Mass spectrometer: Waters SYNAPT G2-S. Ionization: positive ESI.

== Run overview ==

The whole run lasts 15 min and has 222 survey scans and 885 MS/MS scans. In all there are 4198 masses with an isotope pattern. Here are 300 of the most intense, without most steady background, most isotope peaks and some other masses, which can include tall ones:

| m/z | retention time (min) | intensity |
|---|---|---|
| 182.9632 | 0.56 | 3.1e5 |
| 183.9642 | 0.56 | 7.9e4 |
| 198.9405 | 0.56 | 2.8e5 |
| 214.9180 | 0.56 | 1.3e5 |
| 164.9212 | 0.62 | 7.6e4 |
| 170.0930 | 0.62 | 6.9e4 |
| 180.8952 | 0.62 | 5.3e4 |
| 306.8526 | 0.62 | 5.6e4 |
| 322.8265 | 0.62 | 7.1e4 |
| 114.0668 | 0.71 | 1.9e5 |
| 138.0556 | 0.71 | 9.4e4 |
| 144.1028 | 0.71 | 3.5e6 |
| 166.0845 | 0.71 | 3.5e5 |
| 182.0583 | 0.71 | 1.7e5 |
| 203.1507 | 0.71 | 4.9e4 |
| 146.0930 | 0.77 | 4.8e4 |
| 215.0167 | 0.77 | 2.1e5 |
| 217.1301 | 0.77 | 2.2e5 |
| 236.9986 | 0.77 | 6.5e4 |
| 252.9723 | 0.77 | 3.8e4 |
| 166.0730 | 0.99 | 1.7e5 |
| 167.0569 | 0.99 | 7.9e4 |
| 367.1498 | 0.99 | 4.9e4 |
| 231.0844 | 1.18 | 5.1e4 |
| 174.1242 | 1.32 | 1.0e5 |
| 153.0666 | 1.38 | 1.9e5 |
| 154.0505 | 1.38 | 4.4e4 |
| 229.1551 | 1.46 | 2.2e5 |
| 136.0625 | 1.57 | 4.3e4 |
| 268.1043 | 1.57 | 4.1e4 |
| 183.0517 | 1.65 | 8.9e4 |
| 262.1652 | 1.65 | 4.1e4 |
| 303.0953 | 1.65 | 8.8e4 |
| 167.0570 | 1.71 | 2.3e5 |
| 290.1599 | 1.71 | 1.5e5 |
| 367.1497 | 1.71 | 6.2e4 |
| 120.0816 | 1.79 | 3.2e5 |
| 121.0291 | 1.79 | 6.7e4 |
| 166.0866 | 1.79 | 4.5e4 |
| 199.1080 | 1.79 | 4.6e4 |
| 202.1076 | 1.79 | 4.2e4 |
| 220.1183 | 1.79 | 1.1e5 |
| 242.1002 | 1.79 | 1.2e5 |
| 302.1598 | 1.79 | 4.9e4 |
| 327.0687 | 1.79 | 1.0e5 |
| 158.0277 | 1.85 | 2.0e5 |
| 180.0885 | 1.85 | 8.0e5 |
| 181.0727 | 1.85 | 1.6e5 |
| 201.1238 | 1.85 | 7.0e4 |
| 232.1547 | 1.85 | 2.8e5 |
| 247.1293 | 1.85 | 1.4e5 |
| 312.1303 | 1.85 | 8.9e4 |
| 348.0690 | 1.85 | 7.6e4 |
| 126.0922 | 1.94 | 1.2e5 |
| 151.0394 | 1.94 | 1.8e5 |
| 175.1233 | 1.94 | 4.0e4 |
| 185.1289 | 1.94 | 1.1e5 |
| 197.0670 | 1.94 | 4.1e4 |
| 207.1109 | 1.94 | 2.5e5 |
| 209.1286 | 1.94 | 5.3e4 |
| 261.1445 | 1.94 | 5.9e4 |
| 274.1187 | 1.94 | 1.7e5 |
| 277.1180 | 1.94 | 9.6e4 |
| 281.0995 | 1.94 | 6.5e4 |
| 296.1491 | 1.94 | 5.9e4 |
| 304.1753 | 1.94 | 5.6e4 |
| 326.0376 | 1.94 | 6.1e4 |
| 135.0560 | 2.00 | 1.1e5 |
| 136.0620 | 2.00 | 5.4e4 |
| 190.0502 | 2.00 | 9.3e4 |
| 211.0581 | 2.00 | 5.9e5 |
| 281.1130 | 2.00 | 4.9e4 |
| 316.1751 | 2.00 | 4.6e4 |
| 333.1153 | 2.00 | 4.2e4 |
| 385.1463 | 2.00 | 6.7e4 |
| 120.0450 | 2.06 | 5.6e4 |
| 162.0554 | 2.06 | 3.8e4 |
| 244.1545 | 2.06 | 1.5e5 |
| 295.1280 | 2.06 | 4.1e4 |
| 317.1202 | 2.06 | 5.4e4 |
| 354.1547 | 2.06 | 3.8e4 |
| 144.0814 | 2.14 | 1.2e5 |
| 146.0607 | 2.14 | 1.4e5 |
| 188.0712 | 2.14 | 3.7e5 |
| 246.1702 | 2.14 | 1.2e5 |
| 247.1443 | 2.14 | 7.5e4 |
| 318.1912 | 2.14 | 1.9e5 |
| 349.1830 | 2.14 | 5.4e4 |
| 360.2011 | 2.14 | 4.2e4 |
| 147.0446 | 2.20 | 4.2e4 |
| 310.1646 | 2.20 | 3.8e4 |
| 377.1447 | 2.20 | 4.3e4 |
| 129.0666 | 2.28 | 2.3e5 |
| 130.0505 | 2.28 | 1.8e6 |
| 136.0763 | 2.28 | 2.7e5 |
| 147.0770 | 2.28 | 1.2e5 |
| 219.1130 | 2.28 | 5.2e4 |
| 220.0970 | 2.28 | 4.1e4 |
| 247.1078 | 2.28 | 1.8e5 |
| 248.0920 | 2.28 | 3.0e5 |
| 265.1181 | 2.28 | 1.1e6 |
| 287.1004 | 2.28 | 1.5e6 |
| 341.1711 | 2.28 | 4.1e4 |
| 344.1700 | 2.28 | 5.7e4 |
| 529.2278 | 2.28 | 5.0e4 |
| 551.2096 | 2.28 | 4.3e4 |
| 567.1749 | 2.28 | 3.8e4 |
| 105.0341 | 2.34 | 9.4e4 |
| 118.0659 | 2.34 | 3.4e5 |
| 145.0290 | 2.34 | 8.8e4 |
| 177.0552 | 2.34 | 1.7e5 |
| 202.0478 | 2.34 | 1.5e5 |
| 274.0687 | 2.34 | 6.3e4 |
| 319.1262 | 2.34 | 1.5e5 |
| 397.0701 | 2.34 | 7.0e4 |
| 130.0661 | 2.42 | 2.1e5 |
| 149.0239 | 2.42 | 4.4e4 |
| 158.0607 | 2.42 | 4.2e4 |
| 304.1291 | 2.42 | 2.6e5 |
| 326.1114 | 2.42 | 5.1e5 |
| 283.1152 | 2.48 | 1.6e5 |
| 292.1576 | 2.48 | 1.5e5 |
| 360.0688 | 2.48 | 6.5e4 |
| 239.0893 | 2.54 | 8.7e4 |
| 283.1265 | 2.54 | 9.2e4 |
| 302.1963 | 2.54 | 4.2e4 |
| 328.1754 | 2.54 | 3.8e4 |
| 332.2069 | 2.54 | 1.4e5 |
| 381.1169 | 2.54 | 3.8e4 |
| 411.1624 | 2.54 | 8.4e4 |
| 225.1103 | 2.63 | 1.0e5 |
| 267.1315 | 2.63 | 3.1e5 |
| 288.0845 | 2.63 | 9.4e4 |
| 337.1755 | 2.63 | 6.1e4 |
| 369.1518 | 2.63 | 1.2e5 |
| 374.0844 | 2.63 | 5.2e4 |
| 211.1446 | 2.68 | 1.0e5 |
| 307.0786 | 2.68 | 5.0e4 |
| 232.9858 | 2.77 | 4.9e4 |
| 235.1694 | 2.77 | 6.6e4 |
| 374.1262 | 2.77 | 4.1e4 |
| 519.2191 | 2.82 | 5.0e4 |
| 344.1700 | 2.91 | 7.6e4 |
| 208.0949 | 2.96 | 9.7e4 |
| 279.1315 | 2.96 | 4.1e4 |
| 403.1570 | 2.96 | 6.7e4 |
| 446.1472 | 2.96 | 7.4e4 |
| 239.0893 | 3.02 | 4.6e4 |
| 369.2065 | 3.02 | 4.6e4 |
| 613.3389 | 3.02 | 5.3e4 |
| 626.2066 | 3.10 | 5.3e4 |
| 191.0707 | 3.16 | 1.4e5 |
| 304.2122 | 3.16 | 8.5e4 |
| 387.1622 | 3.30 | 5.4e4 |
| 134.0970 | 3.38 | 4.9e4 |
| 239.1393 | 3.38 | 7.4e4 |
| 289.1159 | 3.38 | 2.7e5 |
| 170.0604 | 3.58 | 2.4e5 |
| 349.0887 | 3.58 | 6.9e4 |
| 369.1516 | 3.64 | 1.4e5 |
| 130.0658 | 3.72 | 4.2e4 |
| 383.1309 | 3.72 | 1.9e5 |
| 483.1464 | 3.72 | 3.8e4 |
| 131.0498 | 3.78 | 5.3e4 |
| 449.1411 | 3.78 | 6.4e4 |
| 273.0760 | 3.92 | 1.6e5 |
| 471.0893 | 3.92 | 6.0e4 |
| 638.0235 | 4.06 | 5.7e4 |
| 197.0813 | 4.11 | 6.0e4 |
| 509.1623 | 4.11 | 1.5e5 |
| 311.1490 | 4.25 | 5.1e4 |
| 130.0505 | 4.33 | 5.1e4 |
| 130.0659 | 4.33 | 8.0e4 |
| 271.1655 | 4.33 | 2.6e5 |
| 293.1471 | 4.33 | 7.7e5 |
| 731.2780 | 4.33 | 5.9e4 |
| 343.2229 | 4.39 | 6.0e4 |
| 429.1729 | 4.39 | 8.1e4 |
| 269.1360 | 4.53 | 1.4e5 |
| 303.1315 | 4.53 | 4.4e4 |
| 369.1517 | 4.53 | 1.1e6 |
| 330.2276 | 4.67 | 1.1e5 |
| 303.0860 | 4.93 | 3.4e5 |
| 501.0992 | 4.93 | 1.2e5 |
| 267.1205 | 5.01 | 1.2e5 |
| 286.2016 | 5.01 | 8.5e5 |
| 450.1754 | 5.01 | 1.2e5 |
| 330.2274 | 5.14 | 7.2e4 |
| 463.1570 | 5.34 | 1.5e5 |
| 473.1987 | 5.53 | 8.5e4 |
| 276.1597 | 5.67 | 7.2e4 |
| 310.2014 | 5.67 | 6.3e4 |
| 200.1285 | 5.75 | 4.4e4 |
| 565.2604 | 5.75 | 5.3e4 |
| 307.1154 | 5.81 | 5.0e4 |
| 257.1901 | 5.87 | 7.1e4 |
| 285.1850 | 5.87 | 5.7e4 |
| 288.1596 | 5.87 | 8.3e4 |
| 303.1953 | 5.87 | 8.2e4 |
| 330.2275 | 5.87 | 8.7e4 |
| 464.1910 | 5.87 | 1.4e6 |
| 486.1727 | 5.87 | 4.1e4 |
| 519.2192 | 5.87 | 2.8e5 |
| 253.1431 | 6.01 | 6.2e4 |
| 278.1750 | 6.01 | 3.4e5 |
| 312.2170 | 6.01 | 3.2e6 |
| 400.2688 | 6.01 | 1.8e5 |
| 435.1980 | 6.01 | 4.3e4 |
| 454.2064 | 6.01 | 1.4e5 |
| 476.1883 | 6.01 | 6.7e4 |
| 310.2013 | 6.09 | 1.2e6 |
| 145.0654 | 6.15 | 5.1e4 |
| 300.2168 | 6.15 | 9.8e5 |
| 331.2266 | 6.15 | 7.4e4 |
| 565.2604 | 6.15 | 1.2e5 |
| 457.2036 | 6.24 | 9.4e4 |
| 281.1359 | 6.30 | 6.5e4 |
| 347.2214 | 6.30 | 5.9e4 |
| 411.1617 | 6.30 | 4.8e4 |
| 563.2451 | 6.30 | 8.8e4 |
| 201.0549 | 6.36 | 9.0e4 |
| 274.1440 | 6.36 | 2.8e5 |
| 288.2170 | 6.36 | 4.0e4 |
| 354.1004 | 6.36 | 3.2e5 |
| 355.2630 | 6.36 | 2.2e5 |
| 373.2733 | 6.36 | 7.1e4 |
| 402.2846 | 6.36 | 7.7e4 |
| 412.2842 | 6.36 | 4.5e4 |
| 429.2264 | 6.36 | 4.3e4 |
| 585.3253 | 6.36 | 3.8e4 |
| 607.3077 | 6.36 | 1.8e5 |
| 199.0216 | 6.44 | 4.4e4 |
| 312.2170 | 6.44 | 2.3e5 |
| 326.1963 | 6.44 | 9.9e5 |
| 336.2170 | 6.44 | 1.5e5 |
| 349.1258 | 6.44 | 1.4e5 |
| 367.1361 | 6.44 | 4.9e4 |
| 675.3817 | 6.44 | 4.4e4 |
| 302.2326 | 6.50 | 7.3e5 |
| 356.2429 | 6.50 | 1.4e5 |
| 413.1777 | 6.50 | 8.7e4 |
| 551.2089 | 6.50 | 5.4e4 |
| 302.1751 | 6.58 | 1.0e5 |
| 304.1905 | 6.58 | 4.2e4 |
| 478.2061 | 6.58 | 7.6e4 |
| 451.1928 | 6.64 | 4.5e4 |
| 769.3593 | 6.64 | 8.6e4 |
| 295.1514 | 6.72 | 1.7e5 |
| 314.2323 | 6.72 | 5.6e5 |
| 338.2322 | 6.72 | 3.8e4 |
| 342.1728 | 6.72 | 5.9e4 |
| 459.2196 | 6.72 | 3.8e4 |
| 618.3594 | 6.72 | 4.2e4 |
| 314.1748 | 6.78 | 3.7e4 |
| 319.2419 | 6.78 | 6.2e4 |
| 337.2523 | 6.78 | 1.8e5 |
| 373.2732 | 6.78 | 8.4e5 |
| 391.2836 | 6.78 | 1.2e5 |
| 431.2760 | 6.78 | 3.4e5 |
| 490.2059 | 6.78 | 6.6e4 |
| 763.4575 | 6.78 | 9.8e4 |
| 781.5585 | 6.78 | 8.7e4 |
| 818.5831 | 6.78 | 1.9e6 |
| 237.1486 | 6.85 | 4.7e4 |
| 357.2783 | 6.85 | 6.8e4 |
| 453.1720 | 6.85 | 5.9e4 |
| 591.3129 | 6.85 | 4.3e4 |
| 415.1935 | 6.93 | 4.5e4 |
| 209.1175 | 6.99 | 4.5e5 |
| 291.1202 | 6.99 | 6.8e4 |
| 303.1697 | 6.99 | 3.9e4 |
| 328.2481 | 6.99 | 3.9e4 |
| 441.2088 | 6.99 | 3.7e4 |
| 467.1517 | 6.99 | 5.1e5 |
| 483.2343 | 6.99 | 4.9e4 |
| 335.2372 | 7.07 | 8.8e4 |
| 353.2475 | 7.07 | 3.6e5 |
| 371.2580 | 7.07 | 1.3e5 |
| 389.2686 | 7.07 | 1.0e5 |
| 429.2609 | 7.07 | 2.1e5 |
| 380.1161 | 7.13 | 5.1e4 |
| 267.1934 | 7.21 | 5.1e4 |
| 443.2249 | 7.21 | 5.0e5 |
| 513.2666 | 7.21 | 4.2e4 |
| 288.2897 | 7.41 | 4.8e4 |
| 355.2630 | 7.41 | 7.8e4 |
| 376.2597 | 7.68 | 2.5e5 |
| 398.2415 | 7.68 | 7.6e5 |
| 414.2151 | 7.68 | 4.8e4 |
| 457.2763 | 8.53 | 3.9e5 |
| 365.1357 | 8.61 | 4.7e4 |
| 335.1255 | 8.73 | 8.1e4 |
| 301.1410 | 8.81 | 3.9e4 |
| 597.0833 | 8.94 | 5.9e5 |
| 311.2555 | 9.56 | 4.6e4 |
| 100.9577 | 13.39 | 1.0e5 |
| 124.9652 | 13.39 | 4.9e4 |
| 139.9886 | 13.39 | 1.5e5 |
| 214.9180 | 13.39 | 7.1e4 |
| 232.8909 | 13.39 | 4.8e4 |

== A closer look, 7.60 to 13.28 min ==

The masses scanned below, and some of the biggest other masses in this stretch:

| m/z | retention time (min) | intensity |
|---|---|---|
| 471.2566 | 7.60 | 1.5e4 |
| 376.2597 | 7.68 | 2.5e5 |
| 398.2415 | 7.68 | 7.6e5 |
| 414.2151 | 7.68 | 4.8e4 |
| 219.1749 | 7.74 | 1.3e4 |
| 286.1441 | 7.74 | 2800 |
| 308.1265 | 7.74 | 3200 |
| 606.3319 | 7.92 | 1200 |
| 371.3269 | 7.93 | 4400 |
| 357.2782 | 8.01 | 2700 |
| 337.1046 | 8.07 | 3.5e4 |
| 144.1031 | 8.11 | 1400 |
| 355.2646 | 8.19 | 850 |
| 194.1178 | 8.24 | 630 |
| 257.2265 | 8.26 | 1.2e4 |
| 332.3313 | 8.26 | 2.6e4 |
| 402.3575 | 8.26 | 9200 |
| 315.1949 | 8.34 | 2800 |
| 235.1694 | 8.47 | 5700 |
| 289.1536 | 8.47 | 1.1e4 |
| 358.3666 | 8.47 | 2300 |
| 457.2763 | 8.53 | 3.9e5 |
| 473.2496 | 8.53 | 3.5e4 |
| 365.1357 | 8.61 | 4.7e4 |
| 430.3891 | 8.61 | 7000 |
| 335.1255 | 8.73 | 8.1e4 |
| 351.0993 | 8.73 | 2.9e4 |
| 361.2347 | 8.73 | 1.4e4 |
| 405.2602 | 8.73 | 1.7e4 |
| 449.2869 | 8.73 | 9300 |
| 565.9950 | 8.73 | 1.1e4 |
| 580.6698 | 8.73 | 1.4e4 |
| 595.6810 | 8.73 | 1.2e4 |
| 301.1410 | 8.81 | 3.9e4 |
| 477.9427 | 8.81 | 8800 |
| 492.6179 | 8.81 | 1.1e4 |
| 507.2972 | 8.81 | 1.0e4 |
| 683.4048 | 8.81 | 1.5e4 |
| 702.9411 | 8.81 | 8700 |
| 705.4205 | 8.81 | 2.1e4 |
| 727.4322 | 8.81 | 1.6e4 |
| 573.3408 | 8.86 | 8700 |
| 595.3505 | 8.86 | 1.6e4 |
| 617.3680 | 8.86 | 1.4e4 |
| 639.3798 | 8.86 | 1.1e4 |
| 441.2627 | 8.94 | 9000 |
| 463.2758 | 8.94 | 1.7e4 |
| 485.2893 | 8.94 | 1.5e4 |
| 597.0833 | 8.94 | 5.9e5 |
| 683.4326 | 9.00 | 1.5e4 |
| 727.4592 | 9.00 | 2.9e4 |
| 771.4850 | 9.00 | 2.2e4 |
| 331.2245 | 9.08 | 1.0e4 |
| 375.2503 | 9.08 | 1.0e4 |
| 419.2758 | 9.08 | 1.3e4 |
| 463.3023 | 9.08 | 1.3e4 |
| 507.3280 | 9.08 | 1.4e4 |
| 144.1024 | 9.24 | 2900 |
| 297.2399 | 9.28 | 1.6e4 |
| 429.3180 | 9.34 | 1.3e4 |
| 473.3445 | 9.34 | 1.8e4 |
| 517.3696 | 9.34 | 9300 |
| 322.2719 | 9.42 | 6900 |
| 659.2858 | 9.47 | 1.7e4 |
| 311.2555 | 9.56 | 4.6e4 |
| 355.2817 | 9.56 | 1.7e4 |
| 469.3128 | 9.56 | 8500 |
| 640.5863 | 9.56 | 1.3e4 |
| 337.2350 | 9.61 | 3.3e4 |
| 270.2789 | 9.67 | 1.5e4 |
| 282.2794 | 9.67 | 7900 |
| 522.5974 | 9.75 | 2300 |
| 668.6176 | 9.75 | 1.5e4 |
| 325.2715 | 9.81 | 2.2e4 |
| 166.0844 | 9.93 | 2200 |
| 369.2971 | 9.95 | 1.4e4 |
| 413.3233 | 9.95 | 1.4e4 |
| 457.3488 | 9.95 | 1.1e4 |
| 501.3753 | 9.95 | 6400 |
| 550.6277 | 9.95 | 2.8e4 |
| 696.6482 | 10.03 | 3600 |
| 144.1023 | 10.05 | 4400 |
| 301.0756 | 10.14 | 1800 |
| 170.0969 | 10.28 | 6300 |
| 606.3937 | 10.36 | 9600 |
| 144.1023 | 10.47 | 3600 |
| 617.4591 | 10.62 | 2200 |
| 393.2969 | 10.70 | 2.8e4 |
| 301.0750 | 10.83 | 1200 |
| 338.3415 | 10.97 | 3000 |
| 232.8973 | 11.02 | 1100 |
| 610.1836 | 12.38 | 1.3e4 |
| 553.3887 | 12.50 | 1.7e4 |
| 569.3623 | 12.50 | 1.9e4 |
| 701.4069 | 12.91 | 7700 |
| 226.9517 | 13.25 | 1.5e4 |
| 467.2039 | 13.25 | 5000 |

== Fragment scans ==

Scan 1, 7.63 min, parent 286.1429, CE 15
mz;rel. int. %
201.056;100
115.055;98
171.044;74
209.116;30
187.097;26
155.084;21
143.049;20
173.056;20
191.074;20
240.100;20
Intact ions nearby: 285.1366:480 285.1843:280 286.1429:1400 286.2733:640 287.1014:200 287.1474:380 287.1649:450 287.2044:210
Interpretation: [M+H]+ of C17H19NO3; best candidate, uncertain: Piperine, O=C(C=CC=Cc1ccc2c(c1)OCO2)N1CCCCC1. Estimated probability 0.57. The spectrum may be mixed.
Structure candidates for C17H19NO3 [M+H]+, most likely first: Piperine, O=C(C=CC=Cc1ccc2c(c1)OCO2)N1CCCCC1, p=0.57 | 5-(1,3-benzodioxol-5-yl)-N-cyclopentylpenta-2,4-dienamide, O=C(C=CC=Cc1ccc2c(c1)OCO2)NC1CCCC1, p=0.03 | none of these, p=0.40
Peaks: 240.100 C15H14NO2+ loss of C2H6O | 209.116 C12H17O3+ loss of C5H3N | 201.056 C12H9O3+ loss of C5H11N | 171.044 C11H7O2+ | 143.049 C10H7O+ | 115.055 C9H7+

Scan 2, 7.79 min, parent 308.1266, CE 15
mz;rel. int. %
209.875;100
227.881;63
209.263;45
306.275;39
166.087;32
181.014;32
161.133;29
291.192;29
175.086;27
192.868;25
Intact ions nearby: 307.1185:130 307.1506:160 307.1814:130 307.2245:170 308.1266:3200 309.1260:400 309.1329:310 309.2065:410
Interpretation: Comes out with scan 1, and together they fit one molecule, C17H19NO3, as [M+H]+ there and [M+Na]+ here. The ion is then C17H19NNaO3+.

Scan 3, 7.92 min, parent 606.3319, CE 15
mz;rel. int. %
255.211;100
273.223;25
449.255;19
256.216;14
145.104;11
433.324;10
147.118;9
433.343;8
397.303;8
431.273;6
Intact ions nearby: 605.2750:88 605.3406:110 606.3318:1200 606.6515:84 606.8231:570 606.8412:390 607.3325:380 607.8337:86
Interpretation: By mass alone: 147.118 C11H15+. The spectrum may be mixed.

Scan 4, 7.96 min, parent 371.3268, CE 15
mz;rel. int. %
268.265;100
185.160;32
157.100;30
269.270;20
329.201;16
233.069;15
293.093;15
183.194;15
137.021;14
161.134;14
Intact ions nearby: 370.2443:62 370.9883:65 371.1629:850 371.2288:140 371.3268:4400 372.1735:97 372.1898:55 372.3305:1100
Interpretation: Tentative composition C21H43N2O3+. Some main peaks are unassigned, so the spectrum may be mixed.

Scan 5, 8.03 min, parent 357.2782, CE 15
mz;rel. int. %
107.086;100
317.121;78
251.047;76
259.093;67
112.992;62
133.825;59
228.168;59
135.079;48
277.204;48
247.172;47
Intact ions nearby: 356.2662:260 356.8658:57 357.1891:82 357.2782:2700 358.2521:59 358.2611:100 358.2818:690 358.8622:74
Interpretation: Tentative composition C24H37O2+. Some main peaks are unassigned, so the spectrum may be mixed.

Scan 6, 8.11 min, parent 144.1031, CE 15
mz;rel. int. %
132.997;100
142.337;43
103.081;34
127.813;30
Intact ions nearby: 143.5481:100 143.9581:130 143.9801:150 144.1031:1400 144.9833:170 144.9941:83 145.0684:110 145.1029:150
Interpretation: Tentative composition C7H14NO2+. This scan alone may not settle the call. Some main peaks are unassigned, so the spectrum may be mixed. The spectrum may be mixed.

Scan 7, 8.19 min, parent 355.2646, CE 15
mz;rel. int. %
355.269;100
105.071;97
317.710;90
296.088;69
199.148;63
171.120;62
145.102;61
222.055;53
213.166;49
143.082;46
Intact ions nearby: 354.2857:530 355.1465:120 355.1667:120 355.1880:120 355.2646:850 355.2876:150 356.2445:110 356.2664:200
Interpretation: Tentative composition C24H35O2+. This spectrum alone may not be enough to confirm it. Some main peaks are unassigned, so the spectrum may be mixed. The spectrum may be mixed.

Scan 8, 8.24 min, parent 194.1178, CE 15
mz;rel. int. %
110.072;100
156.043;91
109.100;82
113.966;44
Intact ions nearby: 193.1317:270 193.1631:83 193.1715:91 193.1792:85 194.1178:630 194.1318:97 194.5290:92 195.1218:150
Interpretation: Tentative composition C11H16NO2+. This scan alone may not settle the call. The spectrum may be mixed.

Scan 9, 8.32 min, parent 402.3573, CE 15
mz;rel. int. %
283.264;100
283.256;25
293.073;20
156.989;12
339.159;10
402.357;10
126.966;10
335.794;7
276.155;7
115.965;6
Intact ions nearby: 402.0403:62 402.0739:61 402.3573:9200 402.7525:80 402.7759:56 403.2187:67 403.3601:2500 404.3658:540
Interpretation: [M]+ of C23H48NO4; a weak lead is 2-hexadecanoyloxyethyl-bis(2-hydroxyethyl)-methylazanium, CCCCCCCCCCCCCCCC(=O)OCC[N+](C)(CCO)CCO or something close to it. This scan alone may not settle the call. Estimated probability 0.64.
Peaks: 402.357 C23H48NO4+ precursor | 283.264 C18H35O2+

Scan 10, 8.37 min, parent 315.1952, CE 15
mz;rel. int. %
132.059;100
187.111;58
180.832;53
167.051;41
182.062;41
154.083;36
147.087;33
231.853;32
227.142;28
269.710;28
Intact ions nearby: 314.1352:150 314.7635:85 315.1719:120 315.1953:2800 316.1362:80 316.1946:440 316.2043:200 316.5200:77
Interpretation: The ion is C20H27O3+. This scan alone may not settle the call. Some main peaks are unassigned, so the spectrum may be mixed.

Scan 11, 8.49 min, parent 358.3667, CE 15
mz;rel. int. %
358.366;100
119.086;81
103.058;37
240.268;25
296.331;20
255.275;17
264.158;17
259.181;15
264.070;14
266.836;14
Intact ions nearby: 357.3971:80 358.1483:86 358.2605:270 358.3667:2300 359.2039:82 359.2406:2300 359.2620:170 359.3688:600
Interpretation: Tentative composition C22H48NO2+. This scan alone may not settle the call.

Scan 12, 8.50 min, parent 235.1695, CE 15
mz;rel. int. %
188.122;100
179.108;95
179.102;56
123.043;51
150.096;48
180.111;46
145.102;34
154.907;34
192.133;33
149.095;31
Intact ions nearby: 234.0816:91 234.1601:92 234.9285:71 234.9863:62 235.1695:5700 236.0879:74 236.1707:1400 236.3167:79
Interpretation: The ion is C15H23O2+. This scan alone may not settle the call. Some main peaks are unassigned, so the spectrum may be mixed.

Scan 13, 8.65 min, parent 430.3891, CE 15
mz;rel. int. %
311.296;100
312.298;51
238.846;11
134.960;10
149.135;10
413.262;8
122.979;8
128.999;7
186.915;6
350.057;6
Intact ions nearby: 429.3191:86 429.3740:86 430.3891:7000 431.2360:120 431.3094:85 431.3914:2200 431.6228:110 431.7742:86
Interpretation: Tentative composition C25H52NO4+. This scan alone may not settle the call. Estimated probability 0.79.
Peaks: 311.296 C20H39O2+

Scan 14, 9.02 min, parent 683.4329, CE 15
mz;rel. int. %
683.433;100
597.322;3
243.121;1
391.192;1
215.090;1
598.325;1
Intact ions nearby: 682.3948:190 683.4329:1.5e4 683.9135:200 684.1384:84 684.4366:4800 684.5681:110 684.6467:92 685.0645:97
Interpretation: [M+H]+ of C37H62O11, probably Dereplicator Identification - 26-deoxylaidlomycin, CCC(=O)OC(C(C)C(=O)O)C(C)C1OC2(CCC(C)(C3CCC(C)(C4OC(C5OC(C)(O)C(C)CC5C)CC4C)O3)O2)CC(O)C1C. This scan alone may not settle the call. Estimated probability 0.77.
Structure candidates for C37H62O11 [M+H]+, most likely first: Dereplicator Identification - 26-deoxylaidlomycin, CCC(=O)OC(C(C)C(=O)O)C(C)C1OC2(CCC(C)(C3CCC(C)(C4OC(C5OC(C)(O)C(C)CC5C)CC4C)O3)O2)CC(O)C1C, p=0.77 | none of these, p=0.23
Peaks: 683.433 C37H63O11+ precursor | 597.322 C31H49O11+ loss of C6H14 | 215.090 C10H15O5+

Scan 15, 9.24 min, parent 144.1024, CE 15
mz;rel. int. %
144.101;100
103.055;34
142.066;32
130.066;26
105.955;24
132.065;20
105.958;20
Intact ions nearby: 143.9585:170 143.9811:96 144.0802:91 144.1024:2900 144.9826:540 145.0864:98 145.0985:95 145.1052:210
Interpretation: Tentative composition C7H14NO2+. Some main peaks are unassigned, so the spectrum may be mixed.

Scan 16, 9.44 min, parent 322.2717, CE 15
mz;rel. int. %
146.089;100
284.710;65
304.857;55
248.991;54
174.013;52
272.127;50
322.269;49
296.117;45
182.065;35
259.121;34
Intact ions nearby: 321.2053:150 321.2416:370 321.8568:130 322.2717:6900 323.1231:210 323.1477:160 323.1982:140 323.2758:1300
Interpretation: Tentative composition C18H37NNaO2+. This ion alone may not settle the call. Some main peaks are unassigned, so the spectrum may be mixed.

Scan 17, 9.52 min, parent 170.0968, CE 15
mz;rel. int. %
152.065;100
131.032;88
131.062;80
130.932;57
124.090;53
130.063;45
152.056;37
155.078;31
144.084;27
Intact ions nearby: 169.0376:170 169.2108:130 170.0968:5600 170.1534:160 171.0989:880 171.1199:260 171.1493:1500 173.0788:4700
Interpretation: The ion is C12H12N+. This scan alone may not settle the call. Some main peaks are unassigned, so the spectrum may be mixed.

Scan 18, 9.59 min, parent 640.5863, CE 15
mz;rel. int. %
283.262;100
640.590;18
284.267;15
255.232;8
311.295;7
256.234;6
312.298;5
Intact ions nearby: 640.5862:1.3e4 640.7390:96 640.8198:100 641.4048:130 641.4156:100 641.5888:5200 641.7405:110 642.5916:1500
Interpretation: Tentative composition C39H78NO5+.
Peaks: 640.590 C39H78NO5+ precursor | 311.295 C20H39O2+ | 283.262 C18H35O2+ | 255.232 C16H31O2+

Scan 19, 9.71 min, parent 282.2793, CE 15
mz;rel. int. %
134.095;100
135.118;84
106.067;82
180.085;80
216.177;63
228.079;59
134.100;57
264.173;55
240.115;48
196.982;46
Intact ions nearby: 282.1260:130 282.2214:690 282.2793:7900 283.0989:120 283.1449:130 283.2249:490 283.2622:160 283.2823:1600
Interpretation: Tentative composition C18H36NO+. Some main peaks are unassigned, so the spectrum may be mixed.

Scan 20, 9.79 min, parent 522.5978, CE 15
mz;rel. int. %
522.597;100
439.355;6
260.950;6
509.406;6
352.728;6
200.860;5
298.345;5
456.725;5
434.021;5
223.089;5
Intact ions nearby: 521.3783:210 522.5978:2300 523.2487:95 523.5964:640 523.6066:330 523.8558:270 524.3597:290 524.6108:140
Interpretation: Tentative composition C36H76N+. This scan alone may not settle the call.

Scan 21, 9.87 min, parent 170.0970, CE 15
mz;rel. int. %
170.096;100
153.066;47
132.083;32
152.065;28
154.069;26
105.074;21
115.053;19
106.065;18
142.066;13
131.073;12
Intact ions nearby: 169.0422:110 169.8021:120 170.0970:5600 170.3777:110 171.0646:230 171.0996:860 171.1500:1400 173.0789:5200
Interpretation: Mass differences fit C2H4 to 142.066. By mass alone: 142.066 C10H8N+.

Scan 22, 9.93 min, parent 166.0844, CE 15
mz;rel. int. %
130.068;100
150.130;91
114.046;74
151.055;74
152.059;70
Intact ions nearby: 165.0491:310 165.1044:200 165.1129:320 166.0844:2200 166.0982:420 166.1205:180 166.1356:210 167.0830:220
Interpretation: Tentative composition C7H13NNaO2+. This ion alone may not settle the call. Some main peaks are unassigned, so the spectrum may be mixed. The spectrum may be mixed.

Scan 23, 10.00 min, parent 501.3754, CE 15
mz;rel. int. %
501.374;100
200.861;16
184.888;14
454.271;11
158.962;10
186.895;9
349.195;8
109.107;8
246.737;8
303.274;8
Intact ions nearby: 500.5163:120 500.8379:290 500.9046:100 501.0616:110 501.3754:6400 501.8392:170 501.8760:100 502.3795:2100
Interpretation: Tentative composition C26H54NaO7+. This ion alone may not settle the call.

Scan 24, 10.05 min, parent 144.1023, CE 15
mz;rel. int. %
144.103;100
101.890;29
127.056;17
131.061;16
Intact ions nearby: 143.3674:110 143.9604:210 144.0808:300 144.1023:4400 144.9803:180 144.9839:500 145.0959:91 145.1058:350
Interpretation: Tentative composition C7H14NO2+.

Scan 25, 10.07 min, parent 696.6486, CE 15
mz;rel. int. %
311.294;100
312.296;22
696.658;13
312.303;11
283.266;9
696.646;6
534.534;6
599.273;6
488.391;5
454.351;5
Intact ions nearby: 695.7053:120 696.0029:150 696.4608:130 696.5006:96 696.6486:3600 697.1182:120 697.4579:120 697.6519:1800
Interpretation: Tentative composition C43H86NO5+. Estimated probability 0.63.
Structure candidates for C43H86NO5 [M]+, most likely first: 2-hydroxyethyl-methyl-bis(2-octadecanoyloxyethyl)azanium, CCCCCCCCCCCCCCCCCC(=O)OCC[N+](C)(CCO)CCOC(=O)CCCCCCCCCCCCCCCCC, p=0.14 | none of these, p=0.86
Peaks: 696.658 C43H86NO5+ precursor | 696.646 C43H86NO5+ precursor | 311.294 C20H39O2+

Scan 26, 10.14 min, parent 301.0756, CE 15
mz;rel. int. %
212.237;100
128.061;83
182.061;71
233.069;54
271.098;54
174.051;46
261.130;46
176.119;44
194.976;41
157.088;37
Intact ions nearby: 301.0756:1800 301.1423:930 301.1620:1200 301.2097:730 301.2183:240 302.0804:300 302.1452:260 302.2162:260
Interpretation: The ion is C18H15NaOP+. This ion alone may not settle the call. Some main peaks are unassigned, so the spectrum may be mixed. The spectrum may be mixed.

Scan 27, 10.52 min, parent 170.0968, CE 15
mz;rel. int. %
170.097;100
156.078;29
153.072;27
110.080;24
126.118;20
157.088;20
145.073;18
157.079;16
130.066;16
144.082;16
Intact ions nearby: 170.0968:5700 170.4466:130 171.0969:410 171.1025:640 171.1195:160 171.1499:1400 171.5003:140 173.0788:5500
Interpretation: The ion is C12H12N+. This scan alone may not settle the call. Some main peaks are unassigned, so the spectrum may be mixed.

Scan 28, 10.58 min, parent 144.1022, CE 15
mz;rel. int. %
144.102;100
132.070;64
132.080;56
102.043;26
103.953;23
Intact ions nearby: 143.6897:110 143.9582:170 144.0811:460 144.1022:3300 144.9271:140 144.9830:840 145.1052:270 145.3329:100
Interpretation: The ion is C7H14NO2+. This scan alone may not settle the call. Some main peaks are unassigned, so the spectrum may be mixed.

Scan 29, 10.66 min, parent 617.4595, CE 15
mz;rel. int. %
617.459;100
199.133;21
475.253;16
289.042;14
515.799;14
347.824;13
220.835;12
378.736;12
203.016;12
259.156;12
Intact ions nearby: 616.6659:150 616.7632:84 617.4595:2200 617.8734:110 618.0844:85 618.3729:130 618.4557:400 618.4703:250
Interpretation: Tentative composition C32H66NaO9+. This ion alone may not settle the call.

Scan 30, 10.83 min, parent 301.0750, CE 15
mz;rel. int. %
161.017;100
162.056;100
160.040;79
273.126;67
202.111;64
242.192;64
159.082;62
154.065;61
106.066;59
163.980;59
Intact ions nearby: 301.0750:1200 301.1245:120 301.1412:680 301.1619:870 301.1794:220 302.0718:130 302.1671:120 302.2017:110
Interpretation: The ion is C18H15NaOP+. This ion alone may not settle the call. Some main peaks are unassigned, so the spectrum may be mixed. The spectrum may be mixed.

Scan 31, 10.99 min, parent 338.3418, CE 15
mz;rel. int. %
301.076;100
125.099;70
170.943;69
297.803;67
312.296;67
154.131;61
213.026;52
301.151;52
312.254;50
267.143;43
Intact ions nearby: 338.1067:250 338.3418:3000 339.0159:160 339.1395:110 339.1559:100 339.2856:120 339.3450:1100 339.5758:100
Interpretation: Tentative composition C22H44NO+. This scan alone may not settle the call. Some main peaks are unassigned, so the spectrum may be mixed.

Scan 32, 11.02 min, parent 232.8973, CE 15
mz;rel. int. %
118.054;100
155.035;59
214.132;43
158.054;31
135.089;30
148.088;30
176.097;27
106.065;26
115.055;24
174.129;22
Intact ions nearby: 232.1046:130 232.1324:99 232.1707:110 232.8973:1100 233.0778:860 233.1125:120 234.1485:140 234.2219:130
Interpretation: Unknown. The spectrum may be mixed.

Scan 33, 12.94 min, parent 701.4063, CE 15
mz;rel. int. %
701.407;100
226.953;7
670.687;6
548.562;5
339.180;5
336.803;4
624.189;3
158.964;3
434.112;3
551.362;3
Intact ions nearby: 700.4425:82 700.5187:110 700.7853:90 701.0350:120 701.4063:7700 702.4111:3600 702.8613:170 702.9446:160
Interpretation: Tentative composition C42H63KO4P+. This ion alone may not settle the call.

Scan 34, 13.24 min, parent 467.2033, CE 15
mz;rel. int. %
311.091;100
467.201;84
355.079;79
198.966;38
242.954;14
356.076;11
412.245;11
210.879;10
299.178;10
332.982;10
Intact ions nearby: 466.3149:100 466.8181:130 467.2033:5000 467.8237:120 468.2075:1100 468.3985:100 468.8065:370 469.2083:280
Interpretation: Formula candidates: C22H36KO8+ 0.10.

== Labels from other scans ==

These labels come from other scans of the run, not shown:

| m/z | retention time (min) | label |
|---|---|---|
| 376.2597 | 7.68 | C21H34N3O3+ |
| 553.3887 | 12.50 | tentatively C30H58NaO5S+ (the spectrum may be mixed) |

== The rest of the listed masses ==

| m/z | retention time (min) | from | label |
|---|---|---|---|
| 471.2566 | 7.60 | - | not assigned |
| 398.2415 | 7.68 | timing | probably [M+Na]+ of the molecule that gives 376.2597 (C21H33N3O3) |
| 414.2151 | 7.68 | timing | probably [M+K]+ of the molecule that gives 376.2597 (C21H33N3O3) |
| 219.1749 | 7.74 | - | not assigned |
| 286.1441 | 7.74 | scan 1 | tentatively Piperine, C17H19NO3 [M+H]+ (the spectrum may be mixed) |
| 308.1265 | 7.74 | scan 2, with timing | probably [M+Na]+ of the molecule that gives 286.1441 (tentatively Piperine) |
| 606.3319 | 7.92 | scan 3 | not assigned |
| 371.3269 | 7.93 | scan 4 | tentatively C21H43N2O3+ (the spectrum may be mixed) |
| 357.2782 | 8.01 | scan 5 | tentatively C24H37O2+ (the spectrum may be mixed) |
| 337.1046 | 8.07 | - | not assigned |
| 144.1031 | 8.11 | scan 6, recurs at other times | tentatively C7H14NO2+ (the spectrum may be mixed) (perhaps background, or a peak's tail) |
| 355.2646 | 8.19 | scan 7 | tentatively C24H35O2+ (the spectrum may be mixed) |
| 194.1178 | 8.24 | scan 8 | tentatively C11H16NO2+ (the spectrum may be mixed) |
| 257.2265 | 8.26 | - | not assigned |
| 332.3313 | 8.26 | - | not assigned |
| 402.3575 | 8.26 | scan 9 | tentatively 2-hexadecanoyloxyethyl-bis(2-hydroxyethyl)-methylazanium or an isomer, C23H48NO4 [M]+, usually a lab contaminant |
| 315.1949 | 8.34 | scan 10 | probably C20H27O3+ (the spectrum may be mixed) |
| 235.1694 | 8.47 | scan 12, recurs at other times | probably C15H23O2+ (the spectrum may be mixed) (perhaps background, or a peak's tail) |
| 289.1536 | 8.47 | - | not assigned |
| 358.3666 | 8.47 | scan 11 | tentatively C22H48NO2+ |
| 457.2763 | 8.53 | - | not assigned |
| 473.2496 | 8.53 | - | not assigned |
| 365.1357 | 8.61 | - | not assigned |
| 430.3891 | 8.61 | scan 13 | tentatively C25H52NO4+ |
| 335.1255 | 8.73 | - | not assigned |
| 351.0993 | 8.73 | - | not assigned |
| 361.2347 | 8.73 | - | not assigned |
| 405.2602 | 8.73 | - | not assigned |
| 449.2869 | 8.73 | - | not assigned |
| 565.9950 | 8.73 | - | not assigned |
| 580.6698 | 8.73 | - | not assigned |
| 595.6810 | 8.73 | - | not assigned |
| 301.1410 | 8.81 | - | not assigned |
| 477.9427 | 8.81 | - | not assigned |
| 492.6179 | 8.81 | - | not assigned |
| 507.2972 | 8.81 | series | likely an ethoxylated polymer, one of a series with steps of C2H4O |
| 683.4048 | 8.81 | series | likely an ethoxylated polymer, one of a series with steps of C2H4O |
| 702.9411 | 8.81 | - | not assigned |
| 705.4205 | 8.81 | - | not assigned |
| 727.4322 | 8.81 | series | likely an ethoxylated polymer, one of a series with steps of C2H4O |
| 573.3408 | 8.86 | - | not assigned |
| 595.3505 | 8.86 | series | likely an ethoxylated polymer, one of a series with steps of C2H4O |
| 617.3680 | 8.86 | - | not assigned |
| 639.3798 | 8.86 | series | likely an ethoxylated polymer, one of a series with steps of C2H4O |
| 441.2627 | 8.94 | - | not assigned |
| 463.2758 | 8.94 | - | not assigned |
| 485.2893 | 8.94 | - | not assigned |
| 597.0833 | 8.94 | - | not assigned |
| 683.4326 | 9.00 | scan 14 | likely Dereplicator Identification - 26-deoxylaidlomycin, C37H62O11 [M+H]+ |
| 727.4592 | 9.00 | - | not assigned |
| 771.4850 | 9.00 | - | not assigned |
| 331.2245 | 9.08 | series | likely an ethoxylated polymer, one of a series with steps of C2H4O |
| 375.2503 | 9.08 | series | likely an ethoxylated polymer, one of a series with steps of C2H4O |
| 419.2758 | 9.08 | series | likely an ethoxylated polymer, one of a series with steps of C2H4O |
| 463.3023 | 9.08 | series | likely an ethoxylated polymer, one of a series with steps of C2H4O |
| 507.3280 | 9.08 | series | likely an ethoxylated polymer, one of a series with steps of C2H4O |
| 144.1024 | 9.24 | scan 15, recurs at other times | tentatively C7H14NO2+ (the spectrum may be mixed) (perhaps background, or a peak's tail) |
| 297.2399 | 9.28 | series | likely an ethoxylated polymer, one of a series with steps of C2H4O |
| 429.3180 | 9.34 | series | likely an ethoxylated polymer, one of a series with steps of C2H4O |
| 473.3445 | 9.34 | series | likely an ethoxylated polymer, one of a series with steps of C2H4O |
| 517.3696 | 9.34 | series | likely an ethoxylated polymer, one of a series with steps of C2H4O |
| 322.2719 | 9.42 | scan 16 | tentatively C18H37NNaO2+ (the spectrum may be mixed) |
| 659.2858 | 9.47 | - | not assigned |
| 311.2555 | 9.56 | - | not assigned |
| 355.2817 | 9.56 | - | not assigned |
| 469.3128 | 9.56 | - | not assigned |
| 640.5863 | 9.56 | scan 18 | tentatively C39H78NO5+ |
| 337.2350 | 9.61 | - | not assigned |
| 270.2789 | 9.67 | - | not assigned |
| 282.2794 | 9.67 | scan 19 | tentatively C18H36NO+ (the spectrum may be mixed) |
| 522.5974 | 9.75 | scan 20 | tentatively C36H76N+ |
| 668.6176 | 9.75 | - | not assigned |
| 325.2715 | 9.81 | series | likely an ethoxylated polymer, one of a series with steps of C2H4O |
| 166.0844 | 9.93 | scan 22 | tentatively C7H13NNaO2+ (the spectrum may be mixed) |
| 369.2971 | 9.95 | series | likely an ethoxylated polymer, one of a series with steps of C2H4O |
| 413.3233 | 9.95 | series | likely an ethoxylated polymer, one of a series with steps of C2H4O |
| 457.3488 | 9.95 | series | likely an ethoxylated polymer, one of a series with steps of C2H4O |
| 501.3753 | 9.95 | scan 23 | tentatively C26H54NaO7+, in a PEG-type series, so probably a contaminant |
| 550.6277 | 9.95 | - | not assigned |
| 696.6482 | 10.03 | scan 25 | tentatively C43H86NO5+ |
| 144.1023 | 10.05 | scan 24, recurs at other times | tentatively C7H14NO2+ (perhaps background, or a peak's tail) |
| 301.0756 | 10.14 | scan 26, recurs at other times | probably C18H15NaOP+ (the spectrum may be mixed) (perhaps background, or a peak's tail) |
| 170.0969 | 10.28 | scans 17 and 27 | probably C12H12N+ (the spectrum may be mixed) |
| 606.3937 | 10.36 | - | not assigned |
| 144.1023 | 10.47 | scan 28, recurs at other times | probably C7H14NO2+ (the spectrum may be mixed) (perhaps background, or a peak's tail) |
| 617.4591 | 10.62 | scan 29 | tentatively C32H66NaO9+ |
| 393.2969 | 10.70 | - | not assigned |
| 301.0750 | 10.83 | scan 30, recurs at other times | probably C18H15NaOP+ (the spectrum may be mixed) (perhaps background, or a peak's tail) |
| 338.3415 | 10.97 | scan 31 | tentatively C22H44NO+ (the spectrum may be mixed) |
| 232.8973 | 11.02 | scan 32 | not assigned |
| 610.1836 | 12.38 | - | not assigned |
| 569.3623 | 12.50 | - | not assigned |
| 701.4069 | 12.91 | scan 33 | tentatively C42H63KO4P+ |
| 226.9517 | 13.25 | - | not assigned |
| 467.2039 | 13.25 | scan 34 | not assigned |

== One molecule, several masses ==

- At 7.68 min, 3 masses probably come from one molecule, C21H33N3O3: 376.2597 [M+H]+, 398.2415 [M+Na]+ and 414.2151 [M+K]+.
- At 7.74 min, 2 masses probably come from one molecule, tentatively Piperine (C17H19NO3): 286.1441 [M+H]+ and 308.1265 [M+Na]+.